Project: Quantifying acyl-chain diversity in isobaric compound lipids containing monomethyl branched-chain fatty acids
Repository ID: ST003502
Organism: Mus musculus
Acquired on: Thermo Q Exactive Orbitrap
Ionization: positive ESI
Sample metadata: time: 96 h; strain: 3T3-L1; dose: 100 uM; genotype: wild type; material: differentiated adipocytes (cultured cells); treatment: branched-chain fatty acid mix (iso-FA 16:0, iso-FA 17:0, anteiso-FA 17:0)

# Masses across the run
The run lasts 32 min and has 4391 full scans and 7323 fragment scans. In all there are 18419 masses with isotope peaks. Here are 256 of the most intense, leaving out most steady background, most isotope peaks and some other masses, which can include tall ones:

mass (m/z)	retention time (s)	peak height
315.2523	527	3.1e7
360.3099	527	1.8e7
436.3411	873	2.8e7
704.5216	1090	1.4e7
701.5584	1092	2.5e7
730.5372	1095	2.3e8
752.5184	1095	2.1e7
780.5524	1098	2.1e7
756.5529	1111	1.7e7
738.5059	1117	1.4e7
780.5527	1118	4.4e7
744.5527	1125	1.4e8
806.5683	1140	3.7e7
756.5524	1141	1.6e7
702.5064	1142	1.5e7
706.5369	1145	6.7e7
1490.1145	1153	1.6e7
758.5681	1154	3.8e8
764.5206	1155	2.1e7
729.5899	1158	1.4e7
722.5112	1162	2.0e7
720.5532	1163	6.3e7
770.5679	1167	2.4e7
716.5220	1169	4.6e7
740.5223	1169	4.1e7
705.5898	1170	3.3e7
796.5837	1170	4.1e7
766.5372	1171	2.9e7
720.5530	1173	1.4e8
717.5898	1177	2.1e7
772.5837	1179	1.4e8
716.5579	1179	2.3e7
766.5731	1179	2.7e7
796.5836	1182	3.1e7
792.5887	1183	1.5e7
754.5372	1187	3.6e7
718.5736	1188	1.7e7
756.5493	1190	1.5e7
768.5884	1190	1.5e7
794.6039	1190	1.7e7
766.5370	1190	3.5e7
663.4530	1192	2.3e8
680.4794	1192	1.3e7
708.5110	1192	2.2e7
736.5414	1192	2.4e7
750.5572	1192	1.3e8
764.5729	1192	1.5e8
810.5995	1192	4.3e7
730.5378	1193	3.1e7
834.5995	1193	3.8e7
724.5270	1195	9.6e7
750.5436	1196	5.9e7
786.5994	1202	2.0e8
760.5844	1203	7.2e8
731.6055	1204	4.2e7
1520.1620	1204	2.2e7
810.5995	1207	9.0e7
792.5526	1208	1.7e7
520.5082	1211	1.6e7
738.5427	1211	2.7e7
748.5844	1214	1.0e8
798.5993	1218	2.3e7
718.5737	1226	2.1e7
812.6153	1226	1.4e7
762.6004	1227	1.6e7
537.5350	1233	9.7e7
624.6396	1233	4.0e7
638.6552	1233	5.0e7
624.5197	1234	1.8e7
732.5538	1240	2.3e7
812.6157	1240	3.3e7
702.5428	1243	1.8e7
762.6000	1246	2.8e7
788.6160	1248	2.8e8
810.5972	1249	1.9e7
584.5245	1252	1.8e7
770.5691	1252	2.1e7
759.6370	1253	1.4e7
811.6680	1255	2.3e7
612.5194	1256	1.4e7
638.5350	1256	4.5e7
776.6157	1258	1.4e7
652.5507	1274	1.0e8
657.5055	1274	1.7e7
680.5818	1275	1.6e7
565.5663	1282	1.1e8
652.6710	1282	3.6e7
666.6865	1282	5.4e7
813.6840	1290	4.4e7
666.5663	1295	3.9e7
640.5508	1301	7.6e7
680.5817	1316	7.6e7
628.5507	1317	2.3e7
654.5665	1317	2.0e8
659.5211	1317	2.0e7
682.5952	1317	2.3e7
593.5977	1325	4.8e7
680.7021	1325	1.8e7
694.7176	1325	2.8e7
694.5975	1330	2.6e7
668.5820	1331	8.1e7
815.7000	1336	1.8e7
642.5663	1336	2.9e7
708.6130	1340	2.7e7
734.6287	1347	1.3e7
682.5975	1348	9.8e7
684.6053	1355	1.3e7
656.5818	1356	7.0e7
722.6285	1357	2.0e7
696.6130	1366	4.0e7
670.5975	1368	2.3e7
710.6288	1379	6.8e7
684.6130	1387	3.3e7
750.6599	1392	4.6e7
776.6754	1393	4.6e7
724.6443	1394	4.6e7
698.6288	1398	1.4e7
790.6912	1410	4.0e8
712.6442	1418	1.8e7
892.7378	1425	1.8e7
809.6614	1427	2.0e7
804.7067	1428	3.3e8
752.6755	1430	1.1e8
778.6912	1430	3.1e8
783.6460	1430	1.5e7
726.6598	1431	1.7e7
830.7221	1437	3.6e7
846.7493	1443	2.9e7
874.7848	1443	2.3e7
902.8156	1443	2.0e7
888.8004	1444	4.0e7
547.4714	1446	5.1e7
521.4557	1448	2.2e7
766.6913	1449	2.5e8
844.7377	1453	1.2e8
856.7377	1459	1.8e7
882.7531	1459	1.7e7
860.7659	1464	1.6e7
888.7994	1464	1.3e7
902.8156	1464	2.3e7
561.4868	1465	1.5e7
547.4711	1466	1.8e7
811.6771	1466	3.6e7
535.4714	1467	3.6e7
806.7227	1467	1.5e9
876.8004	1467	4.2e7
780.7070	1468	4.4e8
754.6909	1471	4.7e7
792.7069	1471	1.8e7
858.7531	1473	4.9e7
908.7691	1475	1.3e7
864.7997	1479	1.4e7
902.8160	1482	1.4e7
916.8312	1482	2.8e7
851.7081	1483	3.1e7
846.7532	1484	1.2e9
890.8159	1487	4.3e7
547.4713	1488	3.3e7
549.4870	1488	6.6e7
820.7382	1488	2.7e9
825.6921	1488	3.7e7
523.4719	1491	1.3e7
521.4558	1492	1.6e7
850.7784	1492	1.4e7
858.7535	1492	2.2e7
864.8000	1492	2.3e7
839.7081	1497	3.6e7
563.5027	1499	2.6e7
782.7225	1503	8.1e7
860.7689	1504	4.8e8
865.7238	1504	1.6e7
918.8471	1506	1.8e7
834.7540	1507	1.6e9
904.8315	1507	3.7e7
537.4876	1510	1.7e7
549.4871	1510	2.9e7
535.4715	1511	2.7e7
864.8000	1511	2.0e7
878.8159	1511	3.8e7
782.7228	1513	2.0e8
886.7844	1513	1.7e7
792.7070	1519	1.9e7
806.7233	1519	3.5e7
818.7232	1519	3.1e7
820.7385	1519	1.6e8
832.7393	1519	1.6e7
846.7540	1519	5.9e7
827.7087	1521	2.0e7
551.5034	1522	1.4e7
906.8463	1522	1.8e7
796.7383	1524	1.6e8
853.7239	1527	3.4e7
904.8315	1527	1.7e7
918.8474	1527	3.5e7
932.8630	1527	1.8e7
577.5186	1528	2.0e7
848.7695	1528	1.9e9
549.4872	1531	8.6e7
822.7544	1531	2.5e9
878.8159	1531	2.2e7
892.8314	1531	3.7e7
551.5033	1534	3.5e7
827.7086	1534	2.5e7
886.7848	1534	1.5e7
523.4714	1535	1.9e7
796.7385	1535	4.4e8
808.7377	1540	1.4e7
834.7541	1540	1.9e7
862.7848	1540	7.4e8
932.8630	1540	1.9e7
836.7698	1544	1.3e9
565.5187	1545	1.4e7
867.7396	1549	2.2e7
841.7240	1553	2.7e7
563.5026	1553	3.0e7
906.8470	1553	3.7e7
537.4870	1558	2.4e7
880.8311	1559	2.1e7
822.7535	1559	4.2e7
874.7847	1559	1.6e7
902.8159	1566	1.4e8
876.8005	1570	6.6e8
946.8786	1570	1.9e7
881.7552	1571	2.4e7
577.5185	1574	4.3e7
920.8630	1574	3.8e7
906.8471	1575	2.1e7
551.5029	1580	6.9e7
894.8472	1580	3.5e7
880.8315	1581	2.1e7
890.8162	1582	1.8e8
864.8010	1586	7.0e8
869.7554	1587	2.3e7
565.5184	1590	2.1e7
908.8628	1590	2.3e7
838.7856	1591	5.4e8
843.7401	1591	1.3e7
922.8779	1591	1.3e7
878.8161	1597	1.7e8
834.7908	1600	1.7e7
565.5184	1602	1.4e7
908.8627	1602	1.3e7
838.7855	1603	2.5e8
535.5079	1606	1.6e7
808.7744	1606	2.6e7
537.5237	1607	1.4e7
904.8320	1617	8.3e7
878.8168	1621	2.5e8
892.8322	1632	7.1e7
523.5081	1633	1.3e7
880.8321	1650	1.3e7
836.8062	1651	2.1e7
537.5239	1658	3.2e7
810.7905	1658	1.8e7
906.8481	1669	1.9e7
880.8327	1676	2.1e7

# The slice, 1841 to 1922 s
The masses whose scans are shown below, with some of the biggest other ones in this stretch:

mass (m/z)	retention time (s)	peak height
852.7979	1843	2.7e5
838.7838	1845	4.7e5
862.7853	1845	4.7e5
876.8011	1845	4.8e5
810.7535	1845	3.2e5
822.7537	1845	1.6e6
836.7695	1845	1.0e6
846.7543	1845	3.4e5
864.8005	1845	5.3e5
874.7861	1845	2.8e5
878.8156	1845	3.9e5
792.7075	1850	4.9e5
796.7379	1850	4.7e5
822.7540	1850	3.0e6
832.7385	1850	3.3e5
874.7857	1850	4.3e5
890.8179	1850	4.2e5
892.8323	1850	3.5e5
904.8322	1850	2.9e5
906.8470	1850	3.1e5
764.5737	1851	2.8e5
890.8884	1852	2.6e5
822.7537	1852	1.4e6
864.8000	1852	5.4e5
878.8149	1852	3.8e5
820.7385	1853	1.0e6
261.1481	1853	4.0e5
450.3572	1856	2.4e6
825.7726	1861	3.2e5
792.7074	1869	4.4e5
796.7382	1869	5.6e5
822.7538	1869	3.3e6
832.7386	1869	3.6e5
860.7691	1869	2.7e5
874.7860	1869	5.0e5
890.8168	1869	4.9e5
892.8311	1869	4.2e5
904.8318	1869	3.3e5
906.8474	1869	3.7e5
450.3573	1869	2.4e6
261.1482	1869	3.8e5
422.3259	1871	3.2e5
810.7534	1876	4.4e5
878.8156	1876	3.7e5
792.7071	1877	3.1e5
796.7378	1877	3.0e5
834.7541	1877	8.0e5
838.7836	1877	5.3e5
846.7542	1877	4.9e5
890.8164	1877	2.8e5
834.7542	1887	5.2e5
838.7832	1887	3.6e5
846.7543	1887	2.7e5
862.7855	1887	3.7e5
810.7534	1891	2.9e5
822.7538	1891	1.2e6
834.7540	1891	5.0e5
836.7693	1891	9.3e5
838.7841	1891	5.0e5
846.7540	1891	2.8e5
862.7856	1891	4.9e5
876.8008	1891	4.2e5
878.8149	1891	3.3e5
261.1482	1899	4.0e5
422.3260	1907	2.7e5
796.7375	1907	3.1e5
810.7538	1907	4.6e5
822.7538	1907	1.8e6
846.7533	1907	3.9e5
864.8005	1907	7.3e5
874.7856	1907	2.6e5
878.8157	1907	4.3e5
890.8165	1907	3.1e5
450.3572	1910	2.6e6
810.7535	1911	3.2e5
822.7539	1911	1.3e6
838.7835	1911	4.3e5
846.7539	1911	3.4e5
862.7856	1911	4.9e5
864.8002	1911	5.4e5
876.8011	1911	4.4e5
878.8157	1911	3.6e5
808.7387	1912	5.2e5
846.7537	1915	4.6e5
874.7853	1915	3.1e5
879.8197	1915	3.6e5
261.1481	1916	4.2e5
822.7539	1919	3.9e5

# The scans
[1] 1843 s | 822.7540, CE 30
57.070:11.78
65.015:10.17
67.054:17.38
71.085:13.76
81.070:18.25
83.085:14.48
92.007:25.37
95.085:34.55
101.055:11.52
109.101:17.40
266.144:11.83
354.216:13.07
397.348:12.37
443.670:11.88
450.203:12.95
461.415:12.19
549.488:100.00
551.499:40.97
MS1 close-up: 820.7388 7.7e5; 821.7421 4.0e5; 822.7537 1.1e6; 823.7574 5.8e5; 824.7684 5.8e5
[M+NH4]+ of TG 48:1, C51H96O6 (rule-based lipid annotation). Only the total of carbons and double bonds is known.
Fragment ions:
57.070: C4H9+
67.054: C5H7+
71.085: C5H11+
81.070: C6H9+
83.085: C6H11+
95.085: C7H11+
109.101: C8H13+
549.488: C35H65O4+

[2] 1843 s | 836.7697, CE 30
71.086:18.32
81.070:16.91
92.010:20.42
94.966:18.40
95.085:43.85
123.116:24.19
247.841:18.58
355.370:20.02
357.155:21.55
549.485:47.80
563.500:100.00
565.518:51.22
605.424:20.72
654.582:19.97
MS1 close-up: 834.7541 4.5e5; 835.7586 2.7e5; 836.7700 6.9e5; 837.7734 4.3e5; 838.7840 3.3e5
The ion is C52H102NO6+. (p = 1.00). Likely class: Glycerolipids.
Fragment ions:
71.086: C5H11+
81.070: C6H9+
95.085: C7H11+
123.116: C9H15+
549.485: C35H65O4+
563.500: C36H67O4+
565.518: C36H69O4+

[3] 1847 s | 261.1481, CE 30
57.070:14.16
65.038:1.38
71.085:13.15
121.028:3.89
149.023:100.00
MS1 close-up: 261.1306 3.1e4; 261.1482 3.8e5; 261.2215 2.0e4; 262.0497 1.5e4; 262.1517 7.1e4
The ion is C16H21O3+. (p = 1.00). Likely class: Benzene and substituted derivatives.
Fragment ions:
57.070: C4H9+
71.085: C5H11+
149.023: C8H5O3+

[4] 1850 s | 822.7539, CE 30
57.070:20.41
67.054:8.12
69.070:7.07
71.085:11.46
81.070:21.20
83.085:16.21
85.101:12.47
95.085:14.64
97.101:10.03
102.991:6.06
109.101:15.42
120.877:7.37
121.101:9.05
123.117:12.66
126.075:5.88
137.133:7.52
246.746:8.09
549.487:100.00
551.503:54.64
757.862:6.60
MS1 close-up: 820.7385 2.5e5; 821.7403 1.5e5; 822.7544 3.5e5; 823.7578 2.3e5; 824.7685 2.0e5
triacylglycerol; TG 48:1; C51H96O6; [M+NH4]+.
Fragment ions:
57.070: C4H9+
67.054: C5H7+
69.070: C5H9+
71.085: C5H11+
81.070: C6H9+
83.085: C6H11+
85.101: C6H13+
95.085: C7H11+
97.101: C7H13+
109.101: C8H13+
121.101: C9H13+
123.117: C9H15+
137.133: C10H17+
549.487: C35H65O4+
551.503: C35H67O4+

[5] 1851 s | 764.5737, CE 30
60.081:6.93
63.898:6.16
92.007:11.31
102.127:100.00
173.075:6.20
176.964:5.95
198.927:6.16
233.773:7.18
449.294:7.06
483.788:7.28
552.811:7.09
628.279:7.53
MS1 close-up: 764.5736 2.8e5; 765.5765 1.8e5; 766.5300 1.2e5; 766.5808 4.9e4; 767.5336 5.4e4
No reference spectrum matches. No formula scored well. Small ions: 102.127 C6H16N+, 60.081 C3H10N+.

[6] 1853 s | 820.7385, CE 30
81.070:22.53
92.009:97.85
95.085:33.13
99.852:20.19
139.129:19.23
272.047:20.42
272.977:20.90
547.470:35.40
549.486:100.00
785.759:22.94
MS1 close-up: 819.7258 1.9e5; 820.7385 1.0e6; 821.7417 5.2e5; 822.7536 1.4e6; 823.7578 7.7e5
[M+NH4]+ of TG 48:2, C51H94O6 (rule-based lipid annotation).
Fragment ions:
81.070: C6H9+
95.085: C7H11+
547.470: C35H63O4+
549.486: C35H65O4+

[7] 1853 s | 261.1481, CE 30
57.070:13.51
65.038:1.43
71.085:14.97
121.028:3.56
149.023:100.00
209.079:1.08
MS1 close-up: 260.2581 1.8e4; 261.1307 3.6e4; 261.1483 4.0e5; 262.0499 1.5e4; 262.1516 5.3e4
The ion is C16H21O3+. (p = 1.00). Likely class: Benzene and substituted derivatives.
Fragment ions:
57.070: C4H9+
71.085: C5H11+
149.023: C8H5O3+

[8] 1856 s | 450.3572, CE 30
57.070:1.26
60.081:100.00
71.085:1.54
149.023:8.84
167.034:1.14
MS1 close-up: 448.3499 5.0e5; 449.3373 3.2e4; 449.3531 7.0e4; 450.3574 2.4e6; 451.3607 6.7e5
The ion is C27H48NO4+. (p = 0.97).
Fragment ions:
60.081: C3H10N+
149.023: C8H5O3+

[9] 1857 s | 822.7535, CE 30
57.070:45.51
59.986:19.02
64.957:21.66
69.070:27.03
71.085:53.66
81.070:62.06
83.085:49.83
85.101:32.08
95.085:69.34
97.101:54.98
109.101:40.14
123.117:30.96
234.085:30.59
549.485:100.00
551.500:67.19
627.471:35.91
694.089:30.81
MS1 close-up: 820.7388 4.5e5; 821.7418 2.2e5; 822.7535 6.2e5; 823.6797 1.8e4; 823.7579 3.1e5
Lipid: TG 48:1 (C51H96O6, [M+NH4]+).
Fragment ions:
57.070: C4H9+
69.070: C5H9+
71.085: C5H11+
81.070: C6H9+
83.085: C6H11+
85.101: C6H13+
95.085: C7H11+
97.101: C7H13+
109.101: C8H13+
123.117: C9H15+
549.485: C35H65O4+
551.500: C35H67O4+

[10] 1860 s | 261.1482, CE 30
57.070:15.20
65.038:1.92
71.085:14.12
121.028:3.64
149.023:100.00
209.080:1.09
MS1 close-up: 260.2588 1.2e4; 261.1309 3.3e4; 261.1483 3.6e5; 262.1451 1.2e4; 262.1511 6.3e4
The ion is C16H21O3+. (p = 1.00). Likely class: Benzene and substituted derivatives.
Fragment ions:
57.070: C4H9+
71.085: C5H11+
149.023: C8H5O3+

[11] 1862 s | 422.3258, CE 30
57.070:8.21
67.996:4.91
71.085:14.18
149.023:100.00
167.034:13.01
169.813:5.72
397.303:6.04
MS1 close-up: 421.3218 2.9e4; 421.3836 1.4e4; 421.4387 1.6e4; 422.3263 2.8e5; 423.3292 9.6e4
Likely formula C25H40O4 ([M+NH4]+, ion C25H44NO4+). (p = 0.94). Likely class: Benzene and substituted derivatives.
Fragment ions:
57.070: C4H9+
71.085: C5H11+
149.023: C8H5O3+
167.034: C8H7O4+

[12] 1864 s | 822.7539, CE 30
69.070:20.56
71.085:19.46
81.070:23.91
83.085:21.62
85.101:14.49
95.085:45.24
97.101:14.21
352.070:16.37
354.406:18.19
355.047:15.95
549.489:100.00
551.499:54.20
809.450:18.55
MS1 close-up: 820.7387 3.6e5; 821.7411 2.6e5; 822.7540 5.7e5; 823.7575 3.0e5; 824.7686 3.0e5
Level 3: TG 48:1 | C51H96O6 | [M+NH4]+. Only the total of carbons and double bonds is known.
Fragment ions:
69.070: C5H9+
71.085: C5H11+
81.070: C6H9+
83.085: C6H11+
85.101: C6H13+
95.085: C7H11+
97.101: C7H13+

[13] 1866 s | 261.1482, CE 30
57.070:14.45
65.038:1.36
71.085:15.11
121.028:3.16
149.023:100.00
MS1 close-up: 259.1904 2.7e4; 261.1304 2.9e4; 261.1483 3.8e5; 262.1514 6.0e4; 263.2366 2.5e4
The ion is C16H21O3+. (p = 1.00). Likely class: Benzene and substituted derivatives.
Fragment ions:
57.070: C4H9+
71.085: C5H11+
149.023: C8H5O3+

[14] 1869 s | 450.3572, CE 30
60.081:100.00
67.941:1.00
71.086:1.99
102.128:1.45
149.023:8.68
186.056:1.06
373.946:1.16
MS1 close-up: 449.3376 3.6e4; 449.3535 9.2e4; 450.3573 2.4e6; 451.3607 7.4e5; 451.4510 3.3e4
Best ion formula, uncertain: C27H48NO4+. (p = 0.56).
Fragment ions:
60.081: C3H10N+
149.023: C8H5O3+

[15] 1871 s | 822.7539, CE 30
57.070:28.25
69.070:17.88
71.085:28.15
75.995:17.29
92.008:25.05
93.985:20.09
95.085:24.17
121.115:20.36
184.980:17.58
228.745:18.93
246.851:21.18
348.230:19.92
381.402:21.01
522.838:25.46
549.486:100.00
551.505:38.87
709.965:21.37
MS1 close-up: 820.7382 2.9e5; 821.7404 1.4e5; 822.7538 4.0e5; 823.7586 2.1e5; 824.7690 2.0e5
Lipid: TG 48:1 (C51H96O6, [M+NH4]+).
Fragment ions:
57.070: C4H9+
69.070: C5H9+
71.085: C5H11+
95.085: C7H11+
549.486: C35H65O4+

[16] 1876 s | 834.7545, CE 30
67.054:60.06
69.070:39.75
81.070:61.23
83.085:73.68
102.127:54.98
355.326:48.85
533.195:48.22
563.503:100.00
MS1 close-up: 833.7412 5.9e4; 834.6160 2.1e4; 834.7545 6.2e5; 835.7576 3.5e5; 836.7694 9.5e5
The ion is C52H100NO6+. (p = 0.97).
Fragment ions:
67.054: C5H7+
69.070: C5H9+
81.070: C6H9+
83.085: C6H11+
563.503: C36H67O4+

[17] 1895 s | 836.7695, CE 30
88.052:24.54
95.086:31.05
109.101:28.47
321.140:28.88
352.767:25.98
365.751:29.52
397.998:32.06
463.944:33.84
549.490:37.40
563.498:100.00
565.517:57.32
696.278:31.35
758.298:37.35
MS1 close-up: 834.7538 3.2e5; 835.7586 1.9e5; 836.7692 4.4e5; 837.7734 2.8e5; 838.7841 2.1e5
Level 3: TG 49:1 | C52H98O6 | [M+NH4]+.
Fragment ions:
95.086: C7H11+
109.101: C8H13+
565.517: C36H69O4+

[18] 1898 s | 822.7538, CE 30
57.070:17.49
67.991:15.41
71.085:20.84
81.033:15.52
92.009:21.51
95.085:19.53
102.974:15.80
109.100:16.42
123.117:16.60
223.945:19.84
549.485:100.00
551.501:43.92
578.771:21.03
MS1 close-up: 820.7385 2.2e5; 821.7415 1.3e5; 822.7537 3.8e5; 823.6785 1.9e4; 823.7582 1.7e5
triacylglycerol; TG 48:1; C51H96O6; [M+NH4]+.
Fragment ions:
57.070: C4H9+
71.085: C5H11+
81.033: C5H5O+
95.085: C7H11+
109.100: C8H13+
123.117: C9H15+
549.485: C35H65O4+
551.501: C35H67O4+

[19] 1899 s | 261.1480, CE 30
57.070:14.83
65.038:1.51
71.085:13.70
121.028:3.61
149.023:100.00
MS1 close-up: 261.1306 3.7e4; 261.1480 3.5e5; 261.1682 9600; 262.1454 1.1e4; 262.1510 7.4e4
The ion is C16H21O3+. (p = 1.00). Likely class: Benzene and substituted derivatives.
Fragment ions:
57.070: C4H9+
71.085: C5H11+
149.023: C8H5O3+

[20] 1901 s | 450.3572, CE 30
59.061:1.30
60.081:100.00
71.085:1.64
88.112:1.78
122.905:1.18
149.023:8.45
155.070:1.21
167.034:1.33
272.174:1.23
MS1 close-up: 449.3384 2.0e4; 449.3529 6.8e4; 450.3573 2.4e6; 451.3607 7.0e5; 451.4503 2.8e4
The ion is C27H48NO4+. (p = 0.97).
Fragment ions:
60.081: C3H10N+
149.023: C8H5O3+

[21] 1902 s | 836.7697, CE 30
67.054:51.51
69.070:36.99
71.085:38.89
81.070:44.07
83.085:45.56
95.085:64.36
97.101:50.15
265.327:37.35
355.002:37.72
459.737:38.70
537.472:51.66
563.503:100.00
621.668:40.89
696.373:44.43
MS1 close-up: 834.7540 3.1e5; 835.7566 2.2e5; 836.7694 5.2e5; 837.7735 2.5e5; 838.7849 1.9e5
Best ion formula, uncertain: C52H102NO6+.
Fragment ions:
67.054: C5H7+
69.070: C5H9+
71.085: C5H11+
81.070: C6H9+
83.085: C6H11+
95.085: C7H11+
97.101: C7H13+
563.503: C36H67O4+

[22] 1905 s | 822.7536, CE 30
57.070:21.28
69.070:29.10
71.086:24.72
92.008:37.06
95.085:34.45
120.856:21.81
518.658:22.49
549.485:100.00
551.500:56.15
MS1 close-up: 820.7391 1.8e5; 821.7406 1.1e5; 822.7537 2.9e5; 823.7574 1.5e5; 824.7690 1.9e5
triacylglycerol; TG 48:1; C51H96O6; [M+NH4]+. Only the total of carbons and double bonds is known.
Fragment ions:
57.070: C4H9+
69.070: C5H9+
71.086: C5H11+
95.085: C7H11+
549.485: C35H65O4+
551.500: C35H67O4+

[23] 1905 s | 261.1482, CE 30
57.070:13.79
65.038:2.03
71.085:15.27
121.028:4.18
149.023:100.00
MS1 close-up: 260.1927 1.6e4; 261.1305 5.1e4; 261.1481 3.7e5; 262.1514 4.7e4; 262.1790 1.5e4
The ion is C16H21O3+. (p = 1.00). Likely class: Benzene and substituted derivatives.
Fragment ions:
57.070: C4H9+
71.085: C5H11+
121.028: C7H5O2+
149.023: C8H5O3+

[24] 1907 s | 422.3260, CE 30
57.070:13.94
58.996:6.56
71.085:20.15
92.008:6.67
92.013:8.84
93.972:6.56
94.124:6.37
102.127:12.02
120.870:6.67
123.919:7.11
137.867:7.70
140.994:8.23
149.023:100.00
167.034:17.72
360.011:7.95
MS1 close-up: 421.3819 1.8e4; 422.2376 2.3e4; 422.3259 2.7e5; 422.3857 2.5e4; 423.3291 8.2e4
Likely formula C25H40O4 ([M+NH4]+, ion C25H44NO4+). (p = 0.90).
Fragment ions:
57.070: C4H9+
71.085: C5H11+
149.023: C8H5O3+
167.034: C8H7O4+

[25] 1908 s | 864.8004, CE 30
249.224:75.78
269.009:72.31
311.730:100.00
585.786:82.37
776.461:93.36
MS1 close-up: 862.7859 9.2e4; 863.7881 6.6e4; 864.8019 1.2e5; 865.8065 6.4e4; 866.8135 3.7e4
Best ion formula, uncertain: C54H106NO6+. Much of the strong signal is not assigned to this ion.

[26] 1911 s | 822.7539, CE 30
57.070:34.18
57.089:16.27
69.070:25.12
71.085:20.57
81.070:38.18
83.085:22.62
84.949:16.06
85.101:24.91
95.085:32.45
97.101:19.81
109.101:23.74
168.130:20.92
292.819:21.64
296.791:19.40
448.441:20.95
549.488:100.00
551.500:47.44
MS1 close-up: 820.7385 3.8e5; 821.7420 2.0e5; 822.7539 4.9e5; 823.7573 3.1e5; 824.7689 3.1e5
Lipid: TG 48:1 (C51H96O6, [M+NH4]+). Only the total of carbons and double bonds is known.
Fragment ions:
57.070: C4H9+
69.070: C5H9+
71.085: C5H11+
81.070: C6H9+
83.085: C6H11+
85.101: C6H13+
95.085: C7H11+
97.101: C7H13+
109.101: C8H13+
549.488: C35H65O4+

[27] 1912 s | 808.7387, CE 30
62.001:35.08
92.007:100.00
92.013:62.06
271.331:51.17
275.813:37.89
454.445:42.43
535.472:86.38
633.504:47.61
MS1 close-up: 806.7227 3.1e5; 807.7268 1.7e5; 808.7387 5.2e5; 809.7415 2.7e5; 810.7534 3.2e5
Best ion formula, uncertain: C50H98NO6+. Much of the strong signal is not assigned to this ion.

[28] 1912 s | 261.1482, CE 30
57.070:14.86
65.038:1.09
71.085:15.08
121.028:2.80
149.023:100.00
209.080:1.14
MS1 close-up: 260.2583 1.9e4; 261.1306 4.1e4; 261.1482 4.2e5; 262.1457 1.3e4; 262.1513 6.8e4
The ion is C16H21O3+. (p = 1.00). Likely class: Benzene and substituted derivatives.
Fragment ions:
57.070: C4H9+
71.085: C5H11+
149.023: C8H5O3+

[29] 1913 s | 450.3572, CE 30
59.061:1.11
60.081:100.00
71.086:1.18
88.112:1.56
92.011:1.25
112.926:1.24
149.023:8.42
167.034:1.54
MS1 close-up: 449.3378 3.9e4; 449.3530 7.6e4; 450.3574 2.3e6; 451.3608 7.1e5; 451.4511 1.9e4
The ion is C27H48NO4+. (p = 0.97).
Fragment ions:
60.081: C3H10N+
149.023: C8H5O3+

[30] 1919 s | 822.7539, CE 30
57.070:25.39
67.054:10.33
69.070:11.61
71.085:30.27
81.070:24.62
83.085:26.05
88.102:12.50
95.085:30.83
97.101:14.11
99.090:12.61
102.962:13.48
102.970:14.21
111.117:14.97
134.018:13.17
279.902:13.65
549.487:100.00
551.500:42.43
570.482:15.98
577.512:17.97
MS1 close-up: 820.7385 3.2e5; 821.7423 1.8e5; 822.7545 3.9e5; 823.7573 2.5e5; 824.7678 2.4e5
triacylglycerol; TG 48:1; C51H96O6; [M+NH4]+.
Fragment ions:
57.070: C4H9+
67.054: C5H7+
69.070: C5H9+
71.085: C5H11+
81.070: C6H9+
83.085: C6H11+
95.085: C7H11+
97.101: C7H13+
111.117: C8H15+
549.487: C35H65O4+

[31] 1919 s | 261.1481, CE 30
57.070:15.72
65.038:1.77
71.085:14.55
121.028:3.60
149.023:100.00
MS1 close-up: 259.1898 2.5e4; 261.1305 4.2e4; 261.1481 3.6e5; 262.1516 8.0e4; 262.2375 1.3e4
The ion is C16H21O3+. (p = 1.00). Likely class: Benzene and substituted derivatives.
Fragment ions:
57.070: C4H9+
71.085: C5H11+
149.023: C8H5O3+

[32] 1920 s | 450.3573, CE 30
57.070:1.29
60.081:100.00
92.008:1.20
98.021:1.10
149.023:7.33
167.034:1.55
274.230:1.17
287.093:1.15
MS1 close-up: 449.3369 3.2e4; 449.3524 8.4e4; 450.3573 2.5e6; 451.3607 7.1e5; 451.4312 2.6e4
The ion is C27H48NO4+. (p = 0.97).
Fragment ions:
60.081: C3H10N+
149.023: C8H5O3+

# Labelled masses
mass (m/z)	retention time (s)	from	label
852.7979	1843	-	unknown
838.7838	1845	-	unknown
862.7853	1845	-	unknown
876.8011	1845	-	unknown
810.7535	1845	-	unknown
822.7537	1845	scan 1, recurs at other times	TG 48:1, C51H96O6 [M+NH4]+ (perhaps background, or a peak's tail)
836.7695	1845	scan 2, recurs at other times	C52H102NO6+ (perhaps background, or a peak's tail)
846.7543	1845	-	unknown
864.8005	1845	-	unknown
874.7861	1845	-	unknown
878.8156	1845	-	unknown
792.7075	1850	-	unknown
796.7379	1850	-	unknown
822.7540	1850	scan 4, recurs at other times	TG 48:1, C51H96O6 [M+NH4]+ (perhaps background, or a peak's tail)
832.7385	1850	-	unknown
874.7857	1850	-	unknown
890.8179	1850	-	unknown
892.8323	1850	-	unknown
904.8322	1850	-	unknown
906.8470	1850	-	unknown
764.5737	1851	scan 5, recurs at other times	unknown (perhaps background, or a peak's tail)
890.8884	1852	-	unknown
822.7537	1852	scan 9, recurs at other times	TG 48:1, C51H96O6 [M+NH4]+ (perhaps background, or a peak's tail)
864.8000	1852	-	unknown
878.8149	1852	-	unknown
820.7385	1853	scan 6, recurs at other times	TG 48:2, C51H94O6 [M+NH4]+ (perhaps background, or a peak's tail)
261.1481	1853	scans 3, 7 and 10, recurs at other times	C16H21O3+ (perhaps background, or a peak's tail)
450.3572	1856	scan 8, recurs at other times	C27H48NO4+ (perhaps background, or a peak's tail)
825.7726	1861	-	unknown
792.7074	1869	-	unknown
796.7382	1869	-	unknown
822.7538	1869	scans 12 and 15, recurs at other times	TG 48:1, C51H96O6 [M+NH4]+ (perhaps background, or a peak's tail)
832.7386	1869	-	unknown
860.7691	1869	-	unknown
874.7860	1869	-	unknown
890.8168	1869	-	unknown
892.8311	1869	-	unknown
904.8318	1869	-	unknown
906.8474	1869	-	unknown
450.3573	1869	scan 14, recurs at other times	tentatively C27H48NO4+ (perhaps background, or a peak's tail)
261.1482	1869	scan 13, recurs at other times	C16H21O3+ (perhaps background, or a peak's tail)
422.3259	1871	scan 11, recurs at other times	probably C25H40O4 [M+NH4]+ (perhaps background, or a peak's tail)
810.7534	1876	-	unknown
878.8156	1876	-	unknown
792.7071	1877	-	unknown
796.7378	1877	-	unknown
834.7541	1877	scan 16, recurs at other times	C52H100NO6+ (perhaps background, or a peak's tail)
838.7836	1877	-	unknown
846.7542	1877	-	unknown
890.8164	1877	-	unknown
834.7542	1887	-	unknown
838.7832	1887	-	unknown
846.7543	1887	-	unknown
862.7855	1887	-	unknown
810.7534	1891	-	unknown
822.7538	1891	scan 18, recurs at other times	TG 48:1, C51H96O6 [M+NH4]+ (perhaps background, or a peak's tail)
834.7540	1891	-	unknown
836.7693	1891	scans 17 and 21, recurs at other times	TG 49:1, C52H98O6 [M+NH4]+ (perhaps background, or a peak's tail)
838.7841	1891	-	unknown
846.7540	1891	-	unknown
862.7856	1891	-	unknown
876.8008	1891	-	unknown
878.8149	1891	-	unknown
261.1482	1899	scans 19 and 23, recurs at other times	C16H21O3+ (perhaps background, or a peak's tail)
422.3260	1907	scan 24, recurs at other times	probably C25H40O4 [M+NH4]+ (perhaps background, or a peak's tail)
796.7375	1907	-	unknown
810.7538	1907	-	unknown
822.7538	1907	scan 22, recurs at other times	TG 48:1, C51H96O6 [M+NH4]+ (perhaps background, or a peak's tail)
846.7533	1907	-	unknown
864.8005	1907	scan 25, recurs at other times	tentatively C54H106NO6+ (the spectrum may be mixed) (perhaps background, or a peak's tail)
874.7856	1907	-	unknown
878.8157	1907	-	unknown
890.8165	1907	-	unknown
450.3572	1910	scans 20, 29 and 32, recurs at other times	C27H48NO4+ (perhaps background, or a peak's tail)
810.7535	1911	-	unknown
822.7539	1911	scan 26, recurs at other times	TG 48:1, C51H96O6 [M+NH4]+ (perhaps background, or a peak's tail)
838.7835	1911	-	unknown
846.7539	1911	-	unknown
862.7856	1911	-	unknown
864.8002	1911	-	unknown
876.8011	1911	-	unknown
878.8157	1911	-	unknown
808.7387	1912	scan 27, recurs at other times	tentatively C50H98NO6+ (the spectrum may be mixed) (perhaps background, or a peak's tail)
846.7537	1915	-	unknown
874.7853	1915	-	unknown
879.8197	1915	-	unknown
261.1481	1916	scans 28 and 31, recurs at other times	C16H21O3+ (perhaps background, or a peak's tail)
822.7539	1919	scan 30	TG 48:1, C51H96O6 [M+NH4]+